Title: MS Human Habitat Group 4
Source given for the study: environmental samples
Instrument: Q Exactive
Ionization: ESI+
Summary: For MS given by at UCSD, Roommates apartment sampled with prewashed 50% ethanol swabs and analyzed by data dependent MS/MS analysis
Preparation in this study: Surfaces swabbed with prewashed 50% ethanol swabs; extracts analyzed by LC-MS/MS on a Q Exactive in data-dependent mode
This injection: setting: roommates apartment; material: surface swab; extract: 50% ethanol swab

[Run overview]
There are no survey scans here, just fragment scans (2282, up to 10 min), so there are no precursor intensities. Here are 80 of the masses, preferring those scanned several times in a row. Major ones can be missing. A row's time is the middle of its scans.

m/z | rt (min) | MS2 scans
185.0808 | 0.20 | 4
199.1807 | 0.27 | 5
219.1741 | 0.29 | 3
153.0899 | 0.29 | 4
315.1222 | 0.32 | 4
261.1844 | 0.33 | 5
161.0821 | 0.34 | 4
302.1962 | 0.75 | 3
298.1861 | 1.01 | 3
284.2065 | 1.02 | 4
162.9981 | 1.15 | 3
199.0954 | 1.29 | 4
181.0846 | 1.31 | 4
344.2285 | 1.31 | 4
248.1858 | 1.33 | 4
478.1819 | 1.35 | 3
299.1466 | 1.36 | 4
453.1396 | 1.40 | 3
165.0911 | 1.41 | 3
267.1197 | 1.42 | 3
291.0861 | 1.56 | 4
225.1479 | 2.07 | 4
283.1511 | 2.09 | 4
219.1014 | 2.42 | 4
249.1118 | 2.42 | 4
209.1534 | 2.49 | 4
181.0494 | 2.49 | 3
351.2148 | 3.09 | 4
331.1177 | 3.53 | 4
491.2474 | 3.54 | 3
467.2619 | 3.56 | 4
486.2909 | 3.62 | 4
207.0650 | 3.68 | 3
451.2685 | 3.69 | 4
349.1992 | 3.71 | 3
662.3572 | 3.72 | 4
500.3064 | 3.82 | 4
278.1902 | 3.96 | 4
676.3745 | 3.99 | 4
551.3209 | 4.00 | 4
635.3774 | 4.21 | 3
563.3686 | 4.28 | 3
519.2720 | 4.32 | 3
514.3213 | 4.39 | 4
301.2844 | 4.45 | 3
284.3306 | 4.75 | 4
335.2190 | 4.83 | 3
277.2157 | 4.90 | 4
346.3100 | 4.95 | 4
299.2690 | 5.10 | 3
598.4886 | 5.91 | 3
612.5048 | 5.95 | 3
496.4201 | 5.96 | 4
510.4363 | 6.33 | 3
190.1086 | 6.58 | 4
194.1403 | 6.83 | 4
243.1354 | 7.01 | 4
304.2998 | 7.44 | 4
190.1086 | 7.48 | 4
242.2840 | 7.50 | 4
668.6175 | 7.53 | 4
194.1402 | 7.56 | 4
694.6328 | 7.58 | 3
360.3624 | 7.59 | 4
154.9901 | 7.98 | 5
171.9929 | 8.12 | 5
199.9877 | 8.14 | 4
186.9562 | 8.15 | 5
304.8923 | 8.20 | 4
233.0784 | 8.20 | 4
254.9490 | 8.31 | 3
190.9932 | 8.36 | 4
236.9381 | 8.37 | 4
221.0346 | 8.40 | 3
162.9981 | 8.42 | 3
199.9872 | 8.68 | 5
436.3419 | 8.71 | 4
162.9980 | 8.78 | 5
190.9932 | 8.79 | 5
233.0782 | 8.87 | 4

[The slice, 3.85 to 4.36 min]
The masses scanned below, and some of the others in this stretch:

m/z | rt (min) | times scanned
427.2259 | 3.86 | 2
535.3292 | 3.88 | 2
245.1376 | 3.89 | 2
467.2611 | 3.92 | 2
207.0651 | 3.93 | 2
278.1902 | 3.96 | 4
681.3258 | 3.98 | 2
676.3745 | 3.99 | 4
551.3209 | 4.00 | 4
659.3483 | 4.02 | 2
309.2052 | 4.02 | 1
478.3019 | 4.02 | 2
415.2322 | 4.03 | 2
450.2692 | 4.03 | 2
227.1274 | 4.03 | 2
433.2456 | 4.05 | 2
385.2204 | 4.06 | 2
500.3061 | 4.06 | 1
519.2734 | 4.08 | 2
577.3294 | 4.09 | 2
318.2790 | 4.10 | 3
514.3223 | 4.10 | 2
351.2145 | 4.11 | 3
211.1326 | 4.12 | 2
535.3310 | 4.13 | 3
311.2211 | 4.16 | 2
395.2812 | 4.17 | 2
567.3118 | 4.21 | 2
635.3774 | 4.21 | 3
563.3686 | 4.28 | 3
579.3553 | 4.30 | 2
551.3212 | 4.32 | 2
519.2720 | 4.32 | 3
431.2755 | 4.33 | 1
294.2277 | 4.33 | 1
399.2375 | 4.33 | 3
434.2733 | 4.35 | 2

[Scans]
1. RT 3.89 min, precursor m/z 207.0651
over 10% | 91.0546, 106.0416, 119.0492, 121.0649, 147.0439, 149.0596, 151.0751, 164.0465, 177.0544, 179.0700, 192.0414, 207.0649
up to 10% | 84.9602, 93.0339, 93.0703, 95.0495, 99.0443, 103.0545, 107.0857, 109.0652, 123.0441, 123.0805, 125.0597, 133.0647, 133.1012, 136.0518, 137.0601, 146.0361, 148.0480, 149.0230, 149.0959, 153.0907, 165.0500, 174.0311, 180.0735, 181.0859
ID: The ion is C11H11O4+.
Structure candidates, most likely first: 4-(hydroxymethyl)-5,7-dimethoxy-3H-2-benzofuran-1-one, COc1cc(OC)c2c(c1CO)COC2=O as [M+H-H2O]+ (0.07) | 5,7-dimethoxy-1-benzofuran-2-carbaldehyde, COc1cc(OC)c2oc(C=O)cc2c1 as [M+H]+ (0.04) | something else (0.89)
Assigned peaks: m/z 91.0546 C7H7+ | m/z 93.0339 C6H5O+ | m/z 93.0703 C7H9+ | m/z 95.0495 C6H7O+ | m/z 99.0443 C5H7O2+ | m/z 103.0545 C8H7+ | m/z 106.0416 C7H6O+• | m/z 107.0857 C8H11+ | m/z 109.0652 C7H9O+ | m/z 119.0492 C8H7O+ | m/z 121.0649 C8H9O+ | m/z 123.0441 C7H7O2+ | m/z 123.0805 C8H11O+ | m/z 125.0597 C7H9O2+ | m/z 133.0647 C9H9O+ | m/z 136.0518 C8H8O2+• | m/z 137.0601 C8H9O2+ | m/z 147.0439 C9H7O2+ | m/z 149.0230 C8H5O3+ | m/z 149.0596 C9H9O2+ | m/z 151.0751 C9H11O2+ | m/z 164.0465 C9H8O3+• | m/z 174.0311 C10H6O3+• | m/z 177.0544 C10H9O3+ | m/z 179.0700 C10H11O3+ | m/z 192.0414 C10H8O4+• | m/z 207.0649 C11H11O4+ (precursor)

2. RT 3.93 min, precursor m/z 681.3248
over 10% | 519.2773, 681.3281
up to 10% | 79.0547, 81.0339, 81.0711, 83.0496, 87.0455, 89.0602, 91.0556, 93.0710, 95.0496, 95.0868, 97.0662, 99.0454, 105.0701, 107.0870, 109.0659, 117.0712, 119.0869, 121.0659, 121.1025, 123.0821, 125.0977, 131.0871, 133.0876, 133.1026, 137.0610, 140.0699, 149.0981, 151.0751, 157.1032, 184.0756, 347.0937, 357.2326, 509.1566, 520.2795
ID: Small ions: 105.0701 C8H9+, 95.0496 C6H7O+, 89.0602 C4H9O2+, 83.0496 C5H7O+, 81.0339 C5H5O+, 79.0547 C6H7+. Often a marker: 89.0602 (polyethylene glycol unit); isomers are possible.

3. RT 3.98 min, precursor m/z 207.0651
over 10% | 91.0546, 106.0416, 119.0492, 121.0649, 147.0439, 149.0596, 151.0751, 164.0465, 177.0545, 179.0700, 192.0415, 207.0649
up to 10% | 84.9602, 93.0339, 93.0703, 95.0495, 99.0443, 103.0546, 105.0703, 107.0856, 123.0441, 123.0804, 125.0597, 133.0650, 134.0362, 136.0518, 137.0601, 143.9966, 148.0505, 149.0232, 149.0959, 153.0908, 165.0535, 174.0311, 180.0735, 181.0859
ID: The ion is C11H11O4+.
Structure candidates, most likely first: 4-(hydroxymethyl)-5,7-dimethoxy-3H-2-benzofuran-1-one, COc1cc(OC)c2c(c1CO)COC2=O as [M+H-H2O]+ (0.07) | 5,7-dimethoxy-1-benzofuran-2-carbaldehyde, COc1cc(OC)c2oc(C=O)cc2c1 as [M+H]+ (0.04) | something else (0.89)
Assigned peaks: m/z 91.0546 C7H7+ | m/z 93.0339 C6H5O+ | m/z 93.0703 C7H9+ | m/z 95.0495 C6H7O+ | m/z 99.0443 C5H7O2+ | m/z 103.0546 C8H7+ | m/z 105.0703 C8H9+ | m/z 106.0416 C7H6O+• | m/z 107.0856 C8H11+ | m/z 119.0492 C8H7O+ | m/z 121.0649 C8H9O+ | m/z 123.0441 C7H7O2+ | m/z 123.0804 C8H11O+ | m/z 125.0597 C7H9O2+ | m/z 133.0650 C9H9O+ | m/z 136.0518 C8H8O2+• | m/z 137.0601 C8H9O2+ | m/z 147.0439 C9H7O2+ | m/z 149.0232 C8H5O3+ | m/z 149.0596 C9H9O2+ | m/z 151.0751 C9H11O2+ | m/z 164.0465 C9H8O3+• | m/z 174.0311 C10H6O3+• | m/z 177.0545 C10H9O3+ | m/z 179.0700 C10H11O3+ | m/z 192.0415 C10H8O4+• | m/z 207.0649 C11H11O4+ (precursor)

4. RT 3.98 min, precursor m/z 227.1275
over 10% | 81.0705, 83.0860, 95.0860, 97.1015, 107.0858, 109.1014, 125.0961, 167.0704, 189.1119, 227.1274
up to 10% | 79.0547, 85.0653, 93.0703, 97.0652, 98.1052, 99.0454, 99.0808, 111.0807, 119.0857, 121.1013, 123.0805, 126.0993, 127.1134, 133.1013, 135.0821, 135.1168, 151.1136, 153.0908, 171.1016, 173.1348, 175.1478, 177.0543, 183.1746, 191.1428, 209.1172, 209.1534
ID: The ion is C12H19O4+. May be an in-source fragment.
Assigned peaks: m/z 79.0547 C6H7+ | m/z 81.0705 C6H9+ | m/z 83.0860 C6H11+ | m/z 85.0653 C5H9O+ | m/z 93.0703 C7H9+ | m/z 95.0860 C7H11+ | m/z 97.0652 C6H9O+ | m/z 97.1015 C7H13+ | m/z 99.0808 C6H11O+ | m/z 107.0858 C8H11+ | m/z 109.1014 C8H13+ | m/z 111.0807 C7H11O+ | m/z 119.0857 C9H11+ | m/z 121.1013 C9H13+ | m/z 123.0805 C8H11O+ | m/z 125.0961 C8H13O+ | m/z 133.1013 C10H13+ | m/z 135.1168 C10H15+ | m/z 153.0908 C9H13O2+ | m/z 167.0704 C9H11O3+ | m/z 171.1016 C9H15O3+ | m/z 189.1119 C9H17O4+ | m/z 209.1172 C12H17O3+ | m/z 227.1274 C12H19O4+ (precursor)

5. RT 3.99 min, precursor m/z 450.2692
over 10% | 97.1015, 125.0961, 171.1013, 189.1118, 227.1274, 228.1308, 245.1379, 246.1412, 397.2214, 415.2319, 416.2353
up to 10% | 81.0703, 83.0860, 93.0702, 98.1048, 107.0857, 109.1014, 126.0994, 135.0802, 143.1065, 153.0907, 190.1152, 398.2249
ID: Tentative composition C21H40NO9+.
Assigned peaks: m/z 83.0860 C6H11+ | m/z 97.1015 C7H13+ | m/z 107.0857 C8H11+ | m/z 125.0961 C8H13O+ | m/z 135.0802 C9H11O+ | m/z 153.0907 C9H13O2+ | m/z 171.1013 C9H15O3+ | m/z 189.1118 C9H17O4+ | m/z 227.1274 C12H19O4+ | m/z 245.1379 C12H21O5+ | m/z 397.2214 C21H33O7+ | m/z 415.2319 C21H35O8+

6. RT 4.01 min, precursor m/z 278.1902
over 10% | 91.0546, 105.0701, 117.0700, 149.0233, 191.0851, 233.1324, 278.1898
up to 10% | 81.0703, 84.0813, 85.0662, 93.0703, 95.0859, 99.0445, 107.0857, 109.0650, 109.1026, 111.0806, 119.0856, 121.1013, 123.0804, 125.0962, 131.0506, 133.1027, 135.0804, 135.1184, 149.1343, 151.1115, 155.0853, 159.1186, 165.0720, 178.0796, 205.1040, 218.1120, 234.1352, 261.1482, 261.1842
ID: The ion is C20H24N+. Class: Dibenzocycloheptenes.
Assigned peaks: m/z 81.0703 C6H9+ | m/z 84.0813 C5H10N+ | m/z 91.0546 C7H7+ | m/z 93.0703 C7H9+ | m/z 95.0859 C7H11+ | m/z 105.0701 C8H9+ | m/z 107.0857 C8H11+ | m/z 117.0700 C9H9+ | m/z 119.0856 C9H11+ | m/z 121.1013 C9H13+ | m/z 155.0853 C12H11+ | m/z 191.0851 C15H11+ | m/z 233.1324 C18H17+ | m/z 278.1898 C20H24N+ (precursor)

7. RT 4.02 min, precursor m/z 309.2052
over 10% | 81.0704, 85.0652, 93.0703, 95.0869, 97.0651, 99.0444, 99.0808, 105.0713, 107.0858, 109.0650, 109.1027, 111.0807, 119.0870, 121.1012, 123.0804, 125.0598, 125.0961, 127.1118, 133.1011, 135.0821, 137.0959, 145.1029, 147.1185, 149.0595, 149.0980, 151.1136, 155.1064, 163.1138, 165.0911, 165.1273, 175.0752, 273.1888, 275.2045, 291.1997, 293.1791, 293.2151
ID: The ion is C18H29O4+.
Assigned peaks: m/z 81.0704 C6H9+ | m/z 85.0652 C5H9O+ | m/z 93.0703 C7H9+ | m/z 97.0651 C6H9O+ | m/z 99.0444 C5H7O2+ | m/z 99.0808 C6H11O+ | m/z 107.0858 C8H11+ | m/z 109.0650 C7H9O+ | m/z 111.0807 C7H11O+ | m/z 121.1012 C9H13+ | m/z 123.0804 C8H11O+ | m/z 125.0598 C7H9O2+ | m/z 125.0961 C8H13O+ | m/z 127.1118 C8H15O+ | m/z 133.1011 C10H13+ | m/z 137.0959 C9H13O+ | m/z 149.0595 C9H9O2+ | m/z 155.1064 C9H15O2+ | m/z 165.0911 C10H13O2+ | m/z 165.1273 C11H17O+

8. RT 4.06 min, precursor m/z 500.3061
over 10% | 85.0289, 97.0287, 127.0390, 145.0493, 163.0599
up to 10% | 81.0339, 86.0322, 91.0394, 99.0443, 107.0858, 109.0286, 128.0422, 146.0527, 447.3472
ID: C22H46NO11+; most likely C22H42O11 as [M+NH4]+. No structure assigned. Class: Fatty Acyls.
Structure candidates for C22H42O11 [M+NH4]+, most likely first: decyl beta-maltopyranoside, CCCCCCCCCCOC1OC(CO)C(OC2OC(CO)C(O)C(O)C2O)C(O)C1O (0.10) | CCCCCCCCCCOC1OC(CO)C(O)C(O)C1OC1OC(CO)C(O)C(O)C1O (0.07) | something else (0.83)
Assigned peaks: m/z 85.0289 C4H5O2+ | m/z 91.0394 C3H7O3+ | m/z 97.0287 C5H5O2+ | m/z 99.0443 C5H7O2+ | m/z 109.0286 C6H5O2+ | m/z 127.0390 C6H7O3+ | m/z 145.0493 C6H9O4+ | m/z 163.0599 C6H11O5+

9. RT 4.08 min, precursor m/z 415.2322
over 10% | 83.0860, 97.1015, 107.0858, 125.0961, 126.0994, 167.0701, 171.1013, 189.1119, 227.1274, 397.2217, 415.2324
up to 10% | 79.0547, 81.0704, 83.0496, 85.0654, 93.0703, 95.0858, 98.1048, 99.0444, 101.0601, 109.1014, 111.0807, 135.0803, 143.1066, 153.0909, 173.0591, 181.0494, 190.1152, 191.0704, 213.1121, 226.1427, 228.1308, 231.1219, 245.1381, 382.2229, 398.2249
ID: The ion is C21H35O8+.
Assigned peaks: m/z 79.0547 C6H7+ | m/z 81.0704 C6H9+ | m/z 83.0860 C6H11+ | m/z 93.0703 C7H9+ | m/z 97.1015 C7H13+ | m/z 99.0444 C5H7O2+ | m/z 107.0858 C8H11+ | m/z 111.0807 C7H11O+ | m/z 125.0961 C8H13O+ | m/z 135.0803 C9H11O+ | m/z 143.1066 C8H15O2+ | m/z 153.0909 C9H13O2+ | m/z 167.0701 C9H11O3+ | m/z 171.1013 C9H15O3+ | m/z 181.0494 C9H9O4+ | m/z 189.1119 C9H17O4+ | m/z 227.1274 C12H19O4+ | m/z 397.2217 C21H33O7+ | m/z 415.2324 C21H35O8+ (precursor)

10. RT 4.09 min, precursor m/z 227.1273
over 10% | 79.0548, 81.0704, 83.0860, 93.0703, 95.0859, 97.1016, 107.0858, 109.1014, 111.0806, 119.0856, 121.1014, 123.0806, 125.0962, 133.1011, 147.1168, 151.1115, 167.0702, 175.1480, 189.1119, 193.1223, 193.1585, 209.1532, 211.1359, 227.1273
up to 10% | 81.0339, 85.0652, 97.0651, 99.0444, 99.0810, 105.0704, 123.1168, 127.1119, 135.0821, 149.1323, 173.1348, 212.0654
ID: The ion is C12H19O4+. May be an in-source fragment.
Assigned peaks: m/z 79.0548 C6H7+ | m/z 81.0339 C5H5O+ | m/z 81.0704 C6H9+ | m/z 83.0860 C6H11+ | m/z 85.0652 C5H9O+ | m/z 93.0703 C7H9+ | m/z 95.0859 C7H11+ | m/z 97.0651 C6H9O+ | m/z 97.1016 C7H13+ | m/z 99.0444 C5H7O2+ | m/z 99.0810 C6H11O+ | m/z 105.0704 C8H9+ | m/z 107.0858 C8H11+ | m/z 109.1014 C8H13+ | m/z 111.0806 C7H11O+ | m/z 119.0856 C9H11+ | m/z 121.1014 C9H13+ | m/z 123.0806 C8H11O+ | m/z 123.1168 C9H15+ | m/z 125.0962 C8H13O+ | m/z 127.1119 C8H15O+ | m/z 133.1011 C10H13+ | m/z 147.1168 C11H15+ | m/z 149.1323 C11H17+ | m/z 151.1115 C10H15O+ | m/z 167.0702 C9H11O3+ | m/z 189.1119 C9H17O4+ | m/z 227.1273 C12H19O4+ (precursor)

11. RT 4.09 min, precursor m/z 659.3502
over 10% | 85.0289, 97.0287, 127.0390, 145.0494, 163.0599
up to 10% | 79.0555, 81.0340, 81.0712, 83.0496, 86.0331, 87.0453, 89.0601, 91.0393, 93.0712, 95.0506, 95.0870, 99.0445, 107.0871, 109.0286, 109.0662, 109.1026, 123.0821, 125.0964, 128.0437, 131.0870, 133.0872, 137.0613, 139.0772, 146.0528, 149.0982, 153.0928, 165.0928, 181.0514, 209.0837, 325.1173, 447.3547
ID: C29H55O16+; most likely C29H54O16 as [M+H]+. No structure assigned.
Assigned peaks: m/z 81.0340 C5H5O+ | m/z 85.0289 C4H5O2+ | m/z 89.0601 C4H9O2+ | m/z 91.0393 C3H7O3+ | m/z 97.0287 C5H5O2+ | m/z 99.0445 C5H7O2+ | m/z 109.0286 C6H5O2+ | m/z 125.0964 C8H13O+ | m/z 127.0390 C6H7O3+ | m/z 145.0494 C6H9O4+ | m/z 163.0599 C6H11O5+

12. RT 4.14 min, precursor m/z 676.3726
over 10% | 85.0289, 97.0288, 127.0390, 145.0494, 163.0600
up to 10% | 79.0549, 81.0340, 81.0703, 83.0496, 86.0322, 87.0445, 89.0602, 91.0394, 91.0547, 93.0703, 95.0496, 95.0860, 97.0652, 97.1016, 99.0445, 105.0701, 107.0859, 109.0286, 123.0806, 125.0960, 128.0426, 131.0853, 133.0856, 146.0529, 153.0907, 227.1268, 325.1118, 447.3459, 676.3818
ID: Elutes with scan 11, and together they fit one molecule, C29H54O16, as [M+H]+ there and [M+NH4]+ here. The ion is then C29H58NO16+.
Assigned peaks: m/z 81.0340 C5H5O+ | m/z 85.0289 C4H5O2+ | m/z 89.0602 C4H9O2+ | m/z 91.0394 C3H7O3+ | m/z 95.0496 C6H7O+ | m/z 97.0288 C5H5O2+ | m/z 99.0445 C5H7O2+ | m/z 109.0286 C6H5O2+ | m/z 125.0960 C8H13O+ | m/z 127.0390 C6H7O3+ | m/z 145.0494 C6H9O4+ | m/z 163.0600 C6H11O5+ | m/z 325.1118 C12H21O10+ | m/z 447.3459 C28H47O4+ | m/z 676.3818 C29H58NO16+ (precursor)

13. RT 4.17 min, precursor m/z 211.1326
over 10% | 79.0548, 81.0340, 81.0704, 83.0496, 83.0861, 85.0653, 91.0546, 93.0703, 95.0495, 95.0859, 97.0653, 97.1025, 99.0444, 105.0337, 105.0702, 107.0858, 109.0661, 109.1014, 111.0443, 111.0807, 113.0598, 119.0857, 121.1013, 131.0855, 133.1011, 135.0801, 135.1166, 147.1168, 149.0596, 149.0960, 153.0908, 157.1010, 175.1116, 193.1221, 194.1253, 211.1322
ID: The ion is C12H19O3+.
Assigned peaks: m/z 79.0548 C6H7+ | m/z 81.0340 C5H5O+ | m/z 81.0704 C6H9+ | m/z 83.0496 C5H7O+ | m/z 83.0861 C6H11+ | m/z 85.0653 C5H9O+ | m/z 91.0546 C7H7+ | m/z 93.0703 C7H9+ | m/z 95.0495 C6H7O+ | m/z 95.0859 C7H11+ | m/z 97.0653 C6H9O+ | m/z 99.0444 C5H7O2+ | m/z 105.0337 C7H5O+ | m/z 105.0702 C8H9+ | m/z 107.0858 C8H11+ | m/z 109.1014 C8H13+ | m/z 111.0443 C6H7O2+ | m/z 111.0807 C7H11O+ | m/z 113.0598 C6H9O2+ | m/z 119.0857 C9H11+ | m/z 121.1013 C9H13+ | m/z 131.0855 C10H11+ | m/z 133.1011 C10H13+ | m/z 135.0801 C9H11O+ | m/z 135.1166 C10H15+ | m/z 147.1168 C11H15+ | m/z 149.0596 C9H9O2+ | m/z 149.0960 C10H13O+ | m/z 153.0908 C9H13O2+ | m/z 157.1010 C12H13+ | m/z 175.1116 C12H15O+ | m/z 193.1221 C12H17O2+ | m/z 211.1322 C12H19O3+ (precursor)

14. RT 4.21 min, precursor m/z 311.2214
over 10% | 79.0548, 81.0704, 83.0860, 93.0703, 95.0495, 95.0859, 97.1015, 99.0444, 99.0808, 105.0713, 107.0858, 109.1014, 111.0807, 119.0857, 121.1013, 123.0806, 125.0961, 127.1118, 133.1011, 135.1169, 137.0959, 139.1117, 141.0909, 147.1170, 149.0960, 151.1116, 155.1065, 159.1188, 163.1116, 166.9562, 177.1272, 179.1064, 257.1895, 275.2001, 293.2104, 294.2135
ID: The ion is C18H31O4+.
Assigned peaks: m/z 79.0548 C6H7+ | m/z 81.0704 C6H9+ | m/z 83.0860 C6H11+ | m/z 93.0703 C7H9+ | m/z 95.0495 C6H7O+ | m/z 95.0859 C7H11+ | m/z 97.1015 C7H13+ | m/z 99.0444 C5H7O2+ | m/z 99.0808 C6H11O+ | m/z 107.0858 C8H11+ | m/z 109.1014 C8H13+ | m/z 111.0807 C7H11O+ | m/z 119.0857 C9H11+ | m/z 121.1013 C9H13+ | m/z 123.0806 C8H11O+ | m/z 125.0961 C8H13O+ | m/z 127.1118 C8H15O+ | m/z 133.1011 C10H13+ | m/z 135.1169 C10H15+ | m/z 137.0959 C9H13O+ | m/z 139.1117 C9H15O+ | m/z 141.0909 C8H13O2+ | m/z 147.1170 C11H15+ | m/z 149.0960 C10H13O+ | m/z 151.1116 C10H15O+ | m/z 155.1065 C9H15O2+ | m/z 163.1116 C11H15O+ | m/z 177.1272 C12H17O+ | m/z 179.1064 C11H15O2+ | m/z 257.1895 C18H25O+ | m/z 275.2001 C18H27O2+ | m/z 293.2104 C18H29O3+

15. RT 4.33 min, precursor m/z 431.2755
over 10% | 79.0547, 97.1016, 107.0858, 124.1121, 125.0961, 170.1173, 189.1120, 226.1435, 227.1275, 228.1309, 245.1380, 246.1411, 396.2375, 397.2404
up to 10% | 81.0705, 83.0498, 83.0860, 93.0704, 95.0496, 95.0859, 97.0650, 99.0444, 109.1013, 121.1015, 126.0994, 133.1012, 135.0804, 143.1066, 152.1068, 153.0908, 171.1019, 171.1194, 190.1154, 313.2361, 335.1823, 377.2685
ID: C21H39N2O7+; most likely C21H35NO7 as [M+NH4]+. No structure assigned.
Assigned peaks: m/z 79.0547 C6H7+ | m/z 81.0705 C6H9+ | m/z 83.0498 C5H7O+ | m/z 83.0860 C6H11+ | m/z 93.0704 C7H9+ | m/z 95.0496 C6H7O+ | m/z 95.0859 C7H11+ | m/z 97.0650 C6H9O+ | m/z 97.1016 C7H13+ | m/z 99.0444 C5H7O2+ | m/z 107.0858 C8H11+ | m/z 109.1013 C8H13+ | m/z 121.1015 C9H13+ | m/z 124.1121 C8H14N+ | m/z 125.0961 C8H13O+ | m/z 133.1012 C10H13+ | m/z 135.0804 C9H11O+ | m/z 143.1066 C8H15O2+ | m/z 152.1068 C9H14NO+ | m/z 153.0908 C9H13O2+ | m/z 170.1173 C9H16NO2+ | m/z 171.1019 C9H15O3+ | m/z 189.1120 C9H17O4+ | m/z 226.1435 C12H20NO3+ | m/z 227.1275 C12H19O4+ | m/z 245.1380 C12H21O5+ | m/z 335.1823 C14H27N2O7+ | m/z 396.2375 C21H34NO6+

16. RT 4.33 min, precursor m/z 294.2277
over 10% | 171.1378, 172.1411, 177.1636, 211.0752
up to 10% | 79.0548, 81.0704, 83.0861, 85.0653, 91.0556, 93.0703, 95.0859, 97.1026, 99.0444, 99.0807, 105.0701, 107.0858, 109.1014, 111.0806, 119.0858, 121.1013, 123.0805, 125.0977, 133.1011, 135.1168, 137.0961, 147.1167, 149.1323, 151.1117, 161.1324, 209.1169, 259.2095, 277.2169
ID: C14H32NO5+; most likely C14H28O5 as [M+NH4]+. No structure assigned. Much of the strong signal is not assigned to this ion.

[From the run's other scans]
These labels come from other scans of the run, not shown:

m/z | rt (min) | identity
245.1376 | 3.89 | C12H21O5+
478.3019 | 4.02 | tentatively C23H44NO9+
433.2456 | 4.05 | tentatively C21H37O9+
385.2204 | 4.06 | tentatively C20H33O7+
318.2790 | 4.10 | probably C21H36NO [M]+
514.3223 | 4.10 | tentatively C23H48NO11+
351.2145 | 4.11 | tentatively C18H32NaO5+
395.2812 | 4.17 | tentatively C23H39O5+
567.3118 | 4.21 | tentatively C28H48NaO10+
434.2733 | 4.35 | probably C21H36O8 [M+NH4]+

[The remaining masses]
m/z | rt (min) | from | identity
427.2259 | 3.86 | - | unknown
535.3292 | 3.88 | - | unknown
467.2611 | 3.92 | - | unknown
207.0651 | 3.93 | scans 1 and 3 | C11H11O4+
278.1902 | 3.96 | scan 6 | C20H24N+
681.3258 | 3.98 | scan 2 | unknown
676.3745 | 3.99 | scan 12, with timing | probably [M+NH4]+ of the molecule that gives 659.3483 (C29H54O16)
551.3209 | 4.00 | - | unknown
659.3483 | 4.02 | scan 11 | probably C29H54O16 [M+H]+
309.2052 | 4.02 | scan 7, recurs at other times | C18H29O4+ (perhaps background, or a peak's tail)
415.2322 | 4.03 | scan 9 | C21H35O8+
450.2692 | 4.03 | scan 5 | tentatively C21H40NO9+
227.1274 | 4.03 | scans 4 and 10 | C12H19O4+
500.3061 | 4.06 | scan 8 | probably C22H42O11 [M+NH4]+
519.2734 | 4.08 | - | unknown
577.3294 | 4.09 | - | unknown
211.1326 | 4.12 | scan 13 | C12H19O3+
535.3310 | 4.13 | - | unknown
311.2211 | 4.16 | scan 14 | C18H31O4+
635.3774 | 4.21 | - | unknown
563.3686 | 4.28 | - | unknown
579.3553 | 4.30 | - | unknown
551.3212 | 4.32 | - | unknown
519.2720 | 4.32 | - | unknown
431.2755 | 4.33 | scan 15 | probably C21H35NO7 [M+NH4]+
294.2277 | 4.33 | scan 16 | probably C14H28O5 [M+NH4]+ (the spectrum may be mixed)
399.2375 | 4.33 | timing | probably [M+H-H2O]+ of the molecule that gives 434.2733 (C21H36O8)

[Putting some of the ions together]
- At 4.02 min, 2 masses probably come from one molecule, C29H54O16: 659.3483 [M+H]+ and 676.3745 [M+NH4]+.
- At 4.35 min, 2 masses probably come from one molecule, C21H36O8: 434.2733 [M+NH4]+ and 399.2375 [M+H-H2O]+.